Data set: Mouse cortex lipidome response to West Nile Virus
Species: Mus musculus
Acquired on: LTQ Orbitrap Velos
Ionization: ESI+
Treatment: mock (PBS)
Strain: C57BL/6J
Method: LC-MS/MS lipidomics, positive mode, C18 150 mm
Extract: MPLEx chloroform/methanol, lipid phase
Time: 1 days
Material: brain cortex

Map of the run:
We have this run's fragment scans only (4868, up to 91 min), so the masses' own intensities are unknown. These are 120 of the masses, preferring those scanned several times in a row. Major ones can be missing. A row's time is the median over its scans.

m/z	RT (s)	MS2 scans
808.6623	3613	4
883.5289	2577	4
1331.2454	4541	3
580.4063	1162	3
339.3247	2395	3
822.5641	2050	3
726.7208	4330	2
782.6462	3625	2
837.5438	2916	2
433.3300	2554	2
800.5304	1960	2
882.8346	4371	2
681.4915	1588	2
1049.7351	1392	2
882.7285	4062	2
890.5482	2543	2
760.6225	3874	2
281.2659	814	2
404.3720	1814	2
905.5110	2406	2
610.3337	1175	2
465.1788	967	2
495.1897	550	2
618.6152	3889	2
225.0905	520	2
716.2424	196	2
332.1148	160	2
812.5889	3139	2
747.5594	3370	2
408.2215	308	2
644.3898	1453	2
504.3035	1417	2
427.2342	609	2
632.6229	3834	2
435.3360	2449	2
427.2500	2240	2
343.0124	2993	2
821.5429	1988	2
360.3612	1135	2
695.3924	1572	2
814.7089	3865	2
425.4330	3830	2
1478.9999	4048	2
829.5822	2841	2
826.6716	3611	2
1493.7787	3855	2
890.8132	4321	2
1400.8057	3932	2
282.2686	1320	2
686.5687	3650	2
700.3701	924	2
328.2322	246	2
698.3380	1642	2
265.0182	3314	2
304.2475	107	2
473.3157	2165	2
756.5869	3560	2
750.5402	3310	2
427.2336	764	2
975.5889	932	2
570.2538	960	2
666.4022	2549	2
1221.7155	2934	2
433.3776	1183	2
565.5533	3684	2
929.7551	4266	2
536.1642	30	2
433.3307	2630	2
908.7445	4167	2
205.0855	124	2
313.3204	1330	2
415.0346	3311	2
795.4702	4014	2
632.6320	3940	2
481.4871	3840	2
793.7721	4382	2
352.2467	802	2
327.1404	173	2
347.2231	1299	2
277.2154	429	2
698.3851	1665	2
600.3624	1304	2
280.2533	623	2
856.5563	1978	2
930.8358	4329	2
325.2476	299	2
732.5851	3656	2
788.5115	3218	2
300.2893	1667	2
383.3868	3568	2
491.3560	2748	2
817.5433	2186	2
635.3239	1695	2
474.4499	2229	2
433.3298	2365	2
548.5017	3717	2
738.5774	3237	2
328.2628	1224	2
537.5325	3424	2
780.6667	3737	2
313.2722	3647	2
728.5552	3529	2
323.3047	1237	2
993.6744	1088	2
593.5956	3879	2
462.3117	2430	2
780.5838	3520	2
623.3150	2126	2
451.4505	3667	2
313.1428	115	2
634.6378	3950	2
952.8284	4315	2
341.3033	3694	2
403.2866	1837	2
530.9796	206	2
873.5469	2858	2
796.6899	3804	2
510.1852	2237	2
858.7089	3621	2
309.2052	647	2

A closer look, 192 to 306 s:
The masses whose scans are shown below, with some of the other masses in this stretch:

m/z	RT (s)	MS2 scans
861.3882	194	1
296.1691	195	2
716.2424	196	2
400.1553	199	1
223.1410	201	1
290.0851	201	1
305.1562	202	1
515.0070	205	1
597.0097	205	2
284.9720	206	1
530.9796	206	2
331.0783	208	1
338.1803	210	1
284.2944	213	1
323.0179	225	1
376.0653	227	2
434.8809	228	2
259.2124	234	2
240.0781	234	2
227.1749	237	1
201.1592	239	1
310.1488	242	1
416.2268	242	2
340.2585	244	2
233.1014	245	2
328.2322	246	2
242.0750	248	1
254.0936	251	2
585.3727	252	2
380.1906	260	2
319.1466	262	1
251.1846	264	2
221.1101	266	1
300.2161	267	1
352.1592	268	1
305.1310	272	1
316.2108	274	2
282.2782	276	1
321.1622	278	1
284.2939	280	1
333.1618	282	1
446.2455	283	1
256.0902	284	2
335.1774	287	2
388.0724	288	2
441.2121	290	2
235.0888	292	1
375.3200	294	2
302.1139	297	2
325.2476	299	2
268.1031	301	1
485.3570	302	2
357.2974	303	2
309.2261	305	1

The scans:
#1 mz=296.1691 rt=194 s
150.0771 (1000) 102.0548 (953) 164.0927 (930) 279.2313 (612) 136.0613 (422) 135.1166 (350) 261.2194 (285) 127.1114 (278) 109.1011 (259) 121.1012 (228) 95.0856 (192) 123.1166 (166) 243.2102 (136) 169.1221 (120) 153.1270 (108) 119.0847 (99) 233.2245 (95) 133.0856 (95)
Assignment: Low-mass fragments fit 169.1221 C10H17O2+, 135.1166 C10H15+, 123.1166 C9H15+, 121.1012 C9H13+, 109.1011 C8H13+, 102.0548 C4H8NO2+, 95.0856 C7H11+.

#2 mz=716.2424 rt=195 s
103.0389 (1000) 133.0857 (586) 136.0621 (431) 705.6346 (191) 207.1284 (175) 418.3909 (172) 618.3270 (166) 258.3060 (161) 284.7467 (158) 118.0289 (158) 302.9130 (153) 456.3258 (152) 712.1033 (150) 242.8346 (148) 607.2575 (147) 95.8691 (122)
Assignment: Low-mass fragments fit 133.0857 C6H13O3+, 103.0389 C4H7O3+. Often a marker: 133.0857 (polyethylene glycol unit); isomers are possible.

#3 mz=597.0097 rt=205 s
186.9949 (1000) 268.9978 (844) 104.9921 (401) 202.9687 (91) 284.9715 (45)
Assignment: Likely salt cluster ion: C14H21O14Na8+. Estimated probability 0.94.

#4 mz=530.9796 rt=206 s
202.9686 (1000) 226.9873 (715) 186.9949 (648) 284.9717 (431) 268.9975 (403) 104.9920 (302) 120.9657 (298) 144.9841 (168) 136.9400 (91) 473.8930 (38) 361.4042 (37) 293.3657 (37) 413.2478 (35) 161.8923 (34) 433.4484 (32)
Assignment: Reads as inorganic or metal-containing ion. Estimated probability 0.80.

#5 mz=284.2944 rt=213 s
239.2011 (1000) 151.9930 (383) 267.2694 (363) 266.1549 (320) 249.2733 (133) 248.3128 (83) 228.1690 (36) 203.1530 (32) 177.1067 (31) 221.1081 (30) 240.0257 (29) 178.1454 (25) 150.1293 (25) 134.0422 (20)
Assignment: Ion formula probably C18H38NO+.

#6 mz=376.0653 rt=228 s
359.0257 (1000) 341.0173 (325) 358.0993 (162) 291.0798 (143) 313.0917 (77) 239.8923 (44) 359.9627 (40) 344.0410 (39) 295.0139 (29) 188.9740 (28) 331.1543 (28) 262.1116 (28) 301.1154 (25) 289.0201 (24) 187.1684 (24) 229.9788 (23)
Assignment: Ranked ion formulas (unconfirmed): C15H14ClF3N3O3+, score 0.18.

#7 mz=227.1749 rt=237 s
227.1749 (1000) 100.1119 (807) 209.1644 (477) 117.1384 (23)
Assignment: Composition C12H23N2O2+; not identified further. Estimated probability 1.00.
Peak assignments:
- 227.1749 precursor
- 209.1644 C12H21N2O+ (H2O lost)
- 100.1119 C6H14N+

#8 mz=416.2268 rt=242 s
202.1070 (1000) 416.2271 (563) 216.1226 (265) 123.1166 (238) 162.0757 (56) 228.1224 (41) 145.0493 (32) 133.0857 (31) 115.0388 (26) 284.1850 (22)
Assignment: Ion C20H34NO8+, likely [M+H]+ of C20H33NO8; structure open. Estimated probability 0.93.
Candidates for C20H33NO8 [M+H]+, with the chance of each:
- COC(=O)CCC(=O)OC1CC(C)(C)N(CCOC(=O)CCC(=O)O)C(C)(C)C1 (in silico): 0.21
- other: 0.79
Peak assignments:
- 416.2271 precursor
- 228.1224 C11H18NO4+
- 216.1226 C10H18NO4+
- 202.1070 C9H16NO4+
- 162.0757 C6H12NO4+
- 123.1166 C9H15+

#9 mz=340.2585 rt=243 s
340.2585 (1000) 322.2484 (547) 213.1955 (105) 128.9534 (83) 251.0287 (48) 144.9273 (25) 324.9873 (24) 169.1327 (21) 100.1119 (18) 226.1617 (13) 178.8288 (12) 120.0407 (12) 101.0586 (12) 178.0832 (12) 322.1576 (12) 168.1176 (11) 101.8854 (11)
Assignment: Ion C18H34N3O3+, likely [M+H]+ of C18H33N3O3; structure open. Estimated probability 0.91.
Candidates for C18H33N3O3 [M+H]+, with the chance of each:
- O=C1CCCCCNC(=O)CCCCC(=O)NCCCCCCN1 (in silico): 0.18
- O=C1CCCCCNC(=O)CCCCCNC(=O)CCCCCN1: 0.16
- other: 0.66
Peak assignments:
- 340.2585 precursor
- 322.2484 C18H32N3O2+ (H2O lost)
- 213.1955 C12H25N2O+

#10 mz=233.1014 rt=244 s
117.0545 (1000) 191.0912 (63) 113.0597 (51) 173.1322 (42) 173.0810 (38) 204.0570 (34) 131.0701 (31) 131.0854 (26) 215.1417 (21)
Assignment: Composition C10H17O6+; not identified further. Estimated probability 1.00.
Peak assignments:
- 191.0912 C8H15O5+ (C2H2O lost)
- 117.0545 C5H9O3+
- 113.0597 C6H9O2+

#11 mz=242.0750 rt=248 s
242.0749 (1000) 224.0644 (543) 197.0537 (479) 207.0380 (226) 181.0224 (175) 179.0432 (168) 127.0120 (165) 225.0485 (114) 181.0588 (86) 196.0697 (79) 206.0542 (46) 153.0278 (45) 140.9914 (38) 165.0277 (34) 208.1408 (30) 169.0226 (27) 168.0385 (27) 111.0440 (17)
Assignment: Losses from the precursor: NH3 to 225.0485, H2O to 224.0644, H2O + NH3 to 207.0380, CH3NO to 197.0537. Ranked ion formulas (unconfirmed): C7H13N3NaO5+, score 0.08.

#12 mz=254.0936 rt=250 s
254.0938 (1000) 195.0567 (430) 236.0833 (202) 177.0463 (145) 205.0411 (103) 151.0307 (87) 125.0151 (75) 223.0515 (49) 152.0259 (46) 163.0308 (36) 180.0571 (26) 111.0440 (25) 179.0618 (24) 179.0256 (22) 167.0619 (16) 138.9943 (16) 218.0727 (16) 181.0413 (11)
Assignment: Ion C13H17ClNO2+, likely [M+H]+ of C13H16ClNO2; structure open. Estimated probability 0.99. Class: Benzene and substituted derivatives.
Candidates for C13H16ClNO2 [M+H]+, with the chance of each:
- Cyclohexanone, 2-(2-chlorophenyl)-6-hydroxy-2-(methylamino), CNC1(c2ccccc2Cl)CCCC(O)C1=O: 0.38
- CNC1(c2ccccc2Cl)CCC(O)CC1=O: 0.11
- 4-Hydroxyketamine, CNC1(c2ccccc2Cl)CC(O)CCC1=O: 0.06
- other: 0.45
Peak assignments:
- 254.0938 precursor
- 236.0833 C13H15ClNO+ (H2O lost)
- 223.0515 C12H12ClO2+ (CH5N lost)
- 205.0411 C12H10ClO+
- 195.0567 C11H12ClO+ (C2H5NO lost)
- 180.0571 C10H11ClN+ (C3H6O2 lost)
- 179.0618 C11H12Cl+ (C2H5NO2 lost)
- 179.0256 C10H8ClO+ (C3H9NO lost)
- 177.0463 C11H10Cl+ (C2H7NO2 lost)
- 163.0308 C10H8Cl+ (C3H9NO2 lost)
- 152.0259 C8H7ClN+
- 151.0307 C9H8Cl+
- 125.0151 C7H6Cl+
- 111.0440 C6H7O2+

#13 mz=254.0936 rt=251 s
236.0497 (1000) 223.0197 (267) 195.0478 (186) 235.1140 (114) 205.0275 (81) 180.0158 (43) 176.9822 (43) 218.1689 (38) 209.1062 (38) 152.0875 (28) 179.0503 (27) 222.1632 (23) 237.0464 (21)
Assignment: Composition C13H17ClNO2+; not identified further. A better scan would help confirm this. Much of the strong signal is not assigned to this ion.

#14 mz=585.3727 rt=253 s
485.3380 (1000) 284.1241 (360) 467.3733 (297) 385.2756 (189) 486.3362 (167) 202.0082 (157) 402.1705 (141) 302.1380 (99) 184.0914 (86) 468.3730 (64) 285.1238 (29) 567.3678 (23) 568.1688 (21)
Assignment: Ion formula probably C30H53N2O9+. A better scan would help confirm this. Estimated probability 0.73.
Peak assignments:
- 485.3380 C29H45N2O4+
- 467.3733 C28H51O5+
- 302.1380 C17H20NO4+
- 284.1241 C14H20O6+•

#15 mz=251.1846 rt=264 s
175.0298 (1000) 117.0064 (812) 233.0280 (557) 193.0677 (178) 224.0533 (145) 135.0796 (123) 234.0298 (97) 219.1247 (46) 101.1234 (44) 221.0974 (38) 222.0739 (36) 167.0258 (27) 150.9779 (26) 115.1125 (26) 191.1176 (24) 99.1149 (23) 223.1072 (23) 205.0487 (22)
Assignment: Ion formula probably C12H27O5+. A better scan would help confirm this. Much of the strong signal is not assigned to this ion.

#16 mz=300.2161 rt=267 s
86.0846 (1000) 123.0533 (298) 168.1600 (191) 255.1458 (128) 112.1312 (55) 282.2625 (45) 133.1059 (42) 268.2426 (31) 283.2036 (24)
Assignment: Ion formula probably C16H30NO4+. A better scan would help confirm this. Much of the strong signal is not assigned to this ion.

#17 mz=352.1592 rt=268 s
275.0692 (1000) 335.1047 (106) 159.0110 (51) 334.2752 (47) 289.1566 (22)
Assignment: Composition C14H26NO9+; not identified further. A better scan would help confirm this. Much of the strong signal is not assigned to this ion.

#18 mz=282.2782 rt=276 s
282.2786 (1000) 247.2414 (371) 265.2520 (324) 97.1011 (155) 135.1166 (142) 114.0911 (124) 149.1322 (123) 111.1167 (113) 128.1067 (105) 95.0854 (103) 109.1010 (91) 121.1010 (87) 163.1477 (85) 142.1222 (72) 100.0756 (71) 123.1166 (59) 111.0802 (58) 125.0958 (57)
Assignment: Tentatively the lipid FA 18:1 amide (C18H35NO, [M+H]+). Estimated probability 0.50.
Peak assignments:
- 282.2786 precursor
- 265.2520 C18H33O+ (NH3 lost)
- 247.2414 C18H31+ (H2O + NH3 lost)
- 149.1322 C11H17+
- 142.1222 C8H16NO+
- 135.1166 C10H15+
- 128.1067 C7H14NO+
- 125.0958 C8H13O+
- 123.1166 C9H15+
- 121.1010 C9H13+
- 114.0911 C6H12NO+
- 111.1167 C8H15+
- 111.0802 C7H11O+
- 109.1010 C8H13+
- 100.0756 C5H10NO+
- 97.1011 C7H13+
- 95.0854 C7H11+

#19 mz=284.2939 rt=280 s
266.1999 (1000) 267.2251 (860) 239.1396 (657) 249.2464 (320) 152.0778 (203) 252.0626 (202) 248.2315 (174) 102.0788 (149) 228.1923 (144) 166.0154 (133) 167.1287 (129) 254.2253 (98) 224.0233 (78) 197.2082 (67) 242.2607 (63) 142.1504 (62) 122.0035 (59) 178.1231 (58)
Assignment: Ion formula probably C18H38NO+.

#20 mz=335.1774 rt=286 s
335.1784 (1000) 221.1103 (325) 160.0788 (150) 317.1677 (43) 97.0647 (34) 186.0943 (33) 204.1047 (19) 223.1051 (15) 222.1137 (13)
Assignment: Composition C18H27N2O2S+; not identified further. Estimated probability 0.94.
Peak assignments:
- 335.1784 precursor
- 317.1677 C18H25N2OS+ (H2O lost)
- 221.1103 C12H17N2S+
- 204.1047 C9H18NO2S+
- 186.0943 C9H16NOS+
- 160.0788 C7H14NOS+
- 97.0647 C6H9O+

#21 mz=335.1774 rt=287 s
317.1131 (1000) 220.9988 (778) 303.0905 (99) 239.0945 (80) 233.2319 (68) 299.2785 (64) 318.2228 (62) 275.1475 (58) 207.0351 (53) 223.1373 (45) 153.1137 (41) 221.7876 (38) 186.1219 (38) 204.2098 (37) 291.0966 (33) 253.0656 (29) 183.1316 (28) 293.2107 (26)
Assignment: Composition C18H27N2O2S+; not identified further. A better scan would help confirm this.

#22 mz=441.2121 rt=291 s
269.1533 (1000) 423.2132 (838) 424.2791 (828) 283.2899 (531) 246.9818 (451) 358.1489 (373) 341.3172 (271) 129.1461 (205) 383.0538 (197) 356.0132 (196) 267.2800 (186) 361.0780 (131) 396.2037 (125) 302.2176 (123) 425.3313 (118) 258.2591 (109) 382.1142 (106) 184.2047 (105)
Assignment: Ion formula probably C23H29N4O5+. A better scan would help confirm this.

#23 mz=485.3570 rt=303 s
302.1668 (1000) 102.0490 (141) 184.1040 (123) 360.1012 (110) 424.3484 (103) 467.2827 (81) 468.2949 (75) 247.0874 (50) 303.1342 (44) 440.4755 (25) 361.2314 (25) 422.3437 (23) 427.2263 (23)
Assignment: Ion formula probably C26H49N2O6+. A better scan would help confirm this. Much of the strong signal is not assigned to this ion.

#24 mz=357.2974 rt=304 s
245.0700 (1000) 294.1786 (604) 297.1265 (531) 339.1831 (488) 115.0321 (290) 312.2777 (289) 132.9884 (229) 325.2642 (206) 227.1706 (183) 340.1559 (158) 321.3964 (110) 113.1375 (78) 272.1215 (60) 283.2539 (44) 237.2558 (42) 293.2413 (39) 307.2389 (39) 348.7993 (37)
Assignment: Ion formula probably C21H41O4+. A better scan would help confirm this. Much of the strong signal is not assigned to this ion.

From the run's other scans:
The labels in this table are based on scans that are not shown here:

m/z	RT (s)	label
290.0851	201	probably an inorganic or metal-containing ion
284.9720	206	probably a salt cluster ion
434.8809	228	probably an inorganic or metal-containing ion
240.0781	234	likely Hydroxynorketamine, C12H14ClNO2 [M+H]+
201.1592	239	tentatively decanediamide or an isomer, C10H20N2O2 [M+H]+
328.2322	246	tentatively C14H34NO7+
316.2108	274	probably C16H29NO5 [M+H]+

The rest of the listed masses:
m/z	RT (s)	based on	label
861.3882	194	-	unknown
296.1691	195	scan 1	unknown
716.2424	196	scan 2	unknown
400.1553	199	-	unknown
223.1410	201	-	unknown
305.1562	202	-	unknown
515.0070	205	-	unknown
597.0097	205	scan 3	probably a salt cluster ion
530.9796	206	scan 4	probably an inorganic or metal-containing ion
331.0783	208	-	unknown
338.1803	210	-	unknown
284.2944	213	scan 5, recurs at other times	tentatively C18H38NO+ (perhaps background, or a peak's tail)
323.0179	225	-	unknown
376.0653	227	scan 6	unknown
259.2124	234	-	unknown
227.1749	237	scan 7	C12H23N2O2+
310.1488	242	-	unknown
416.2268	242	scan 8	probably C20H33NO8 [M+H]+
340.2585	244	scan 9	probably C18H33N3O3 [M+H]+
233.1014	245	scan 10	C10H17O6+
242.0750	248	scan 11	unknown
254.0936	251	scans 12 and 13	probably C13H16ClNO2 [M+H]+
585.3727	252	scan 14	tentatively C30H53N2O9+
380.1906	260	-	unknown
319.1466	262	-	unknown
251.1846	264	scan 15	tentatively C12H27O5+ (the spectrum may be mixed)
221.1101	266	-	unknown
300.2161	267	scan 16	tentatively C16H30NO4+ (the spectrum may be mixed)
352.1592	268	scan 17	probably C14H26NO9+ (the spectrum may be mixed)
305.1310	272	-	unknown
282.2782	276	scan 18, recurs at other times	tentatively FA 18:1 amide, C18H35NO [M+H]+, usually a lab contaminant (perhaps background, or a peak's tail)
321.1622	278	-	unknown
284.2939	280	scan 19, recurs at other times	tentatively C18H38NO+ (perhaps background, or a peak's tail)
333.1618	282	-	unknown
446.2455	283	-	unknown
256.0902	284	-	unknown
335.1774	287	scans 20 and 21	C18H27N2O2S+
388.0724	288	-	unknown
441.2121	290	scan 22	tentatively C23H29N4O5+
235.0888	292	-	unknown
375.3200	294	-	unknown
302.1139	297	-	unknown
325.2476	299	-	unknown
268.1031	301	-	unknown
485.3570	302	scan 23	tentatively C26H49N2O6+ (the spectrum may be mixed)
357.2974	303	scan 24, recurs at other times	tentatively C21H41O4+ (the spectrum may be mixed) (perhaps background, or a peak's tail)
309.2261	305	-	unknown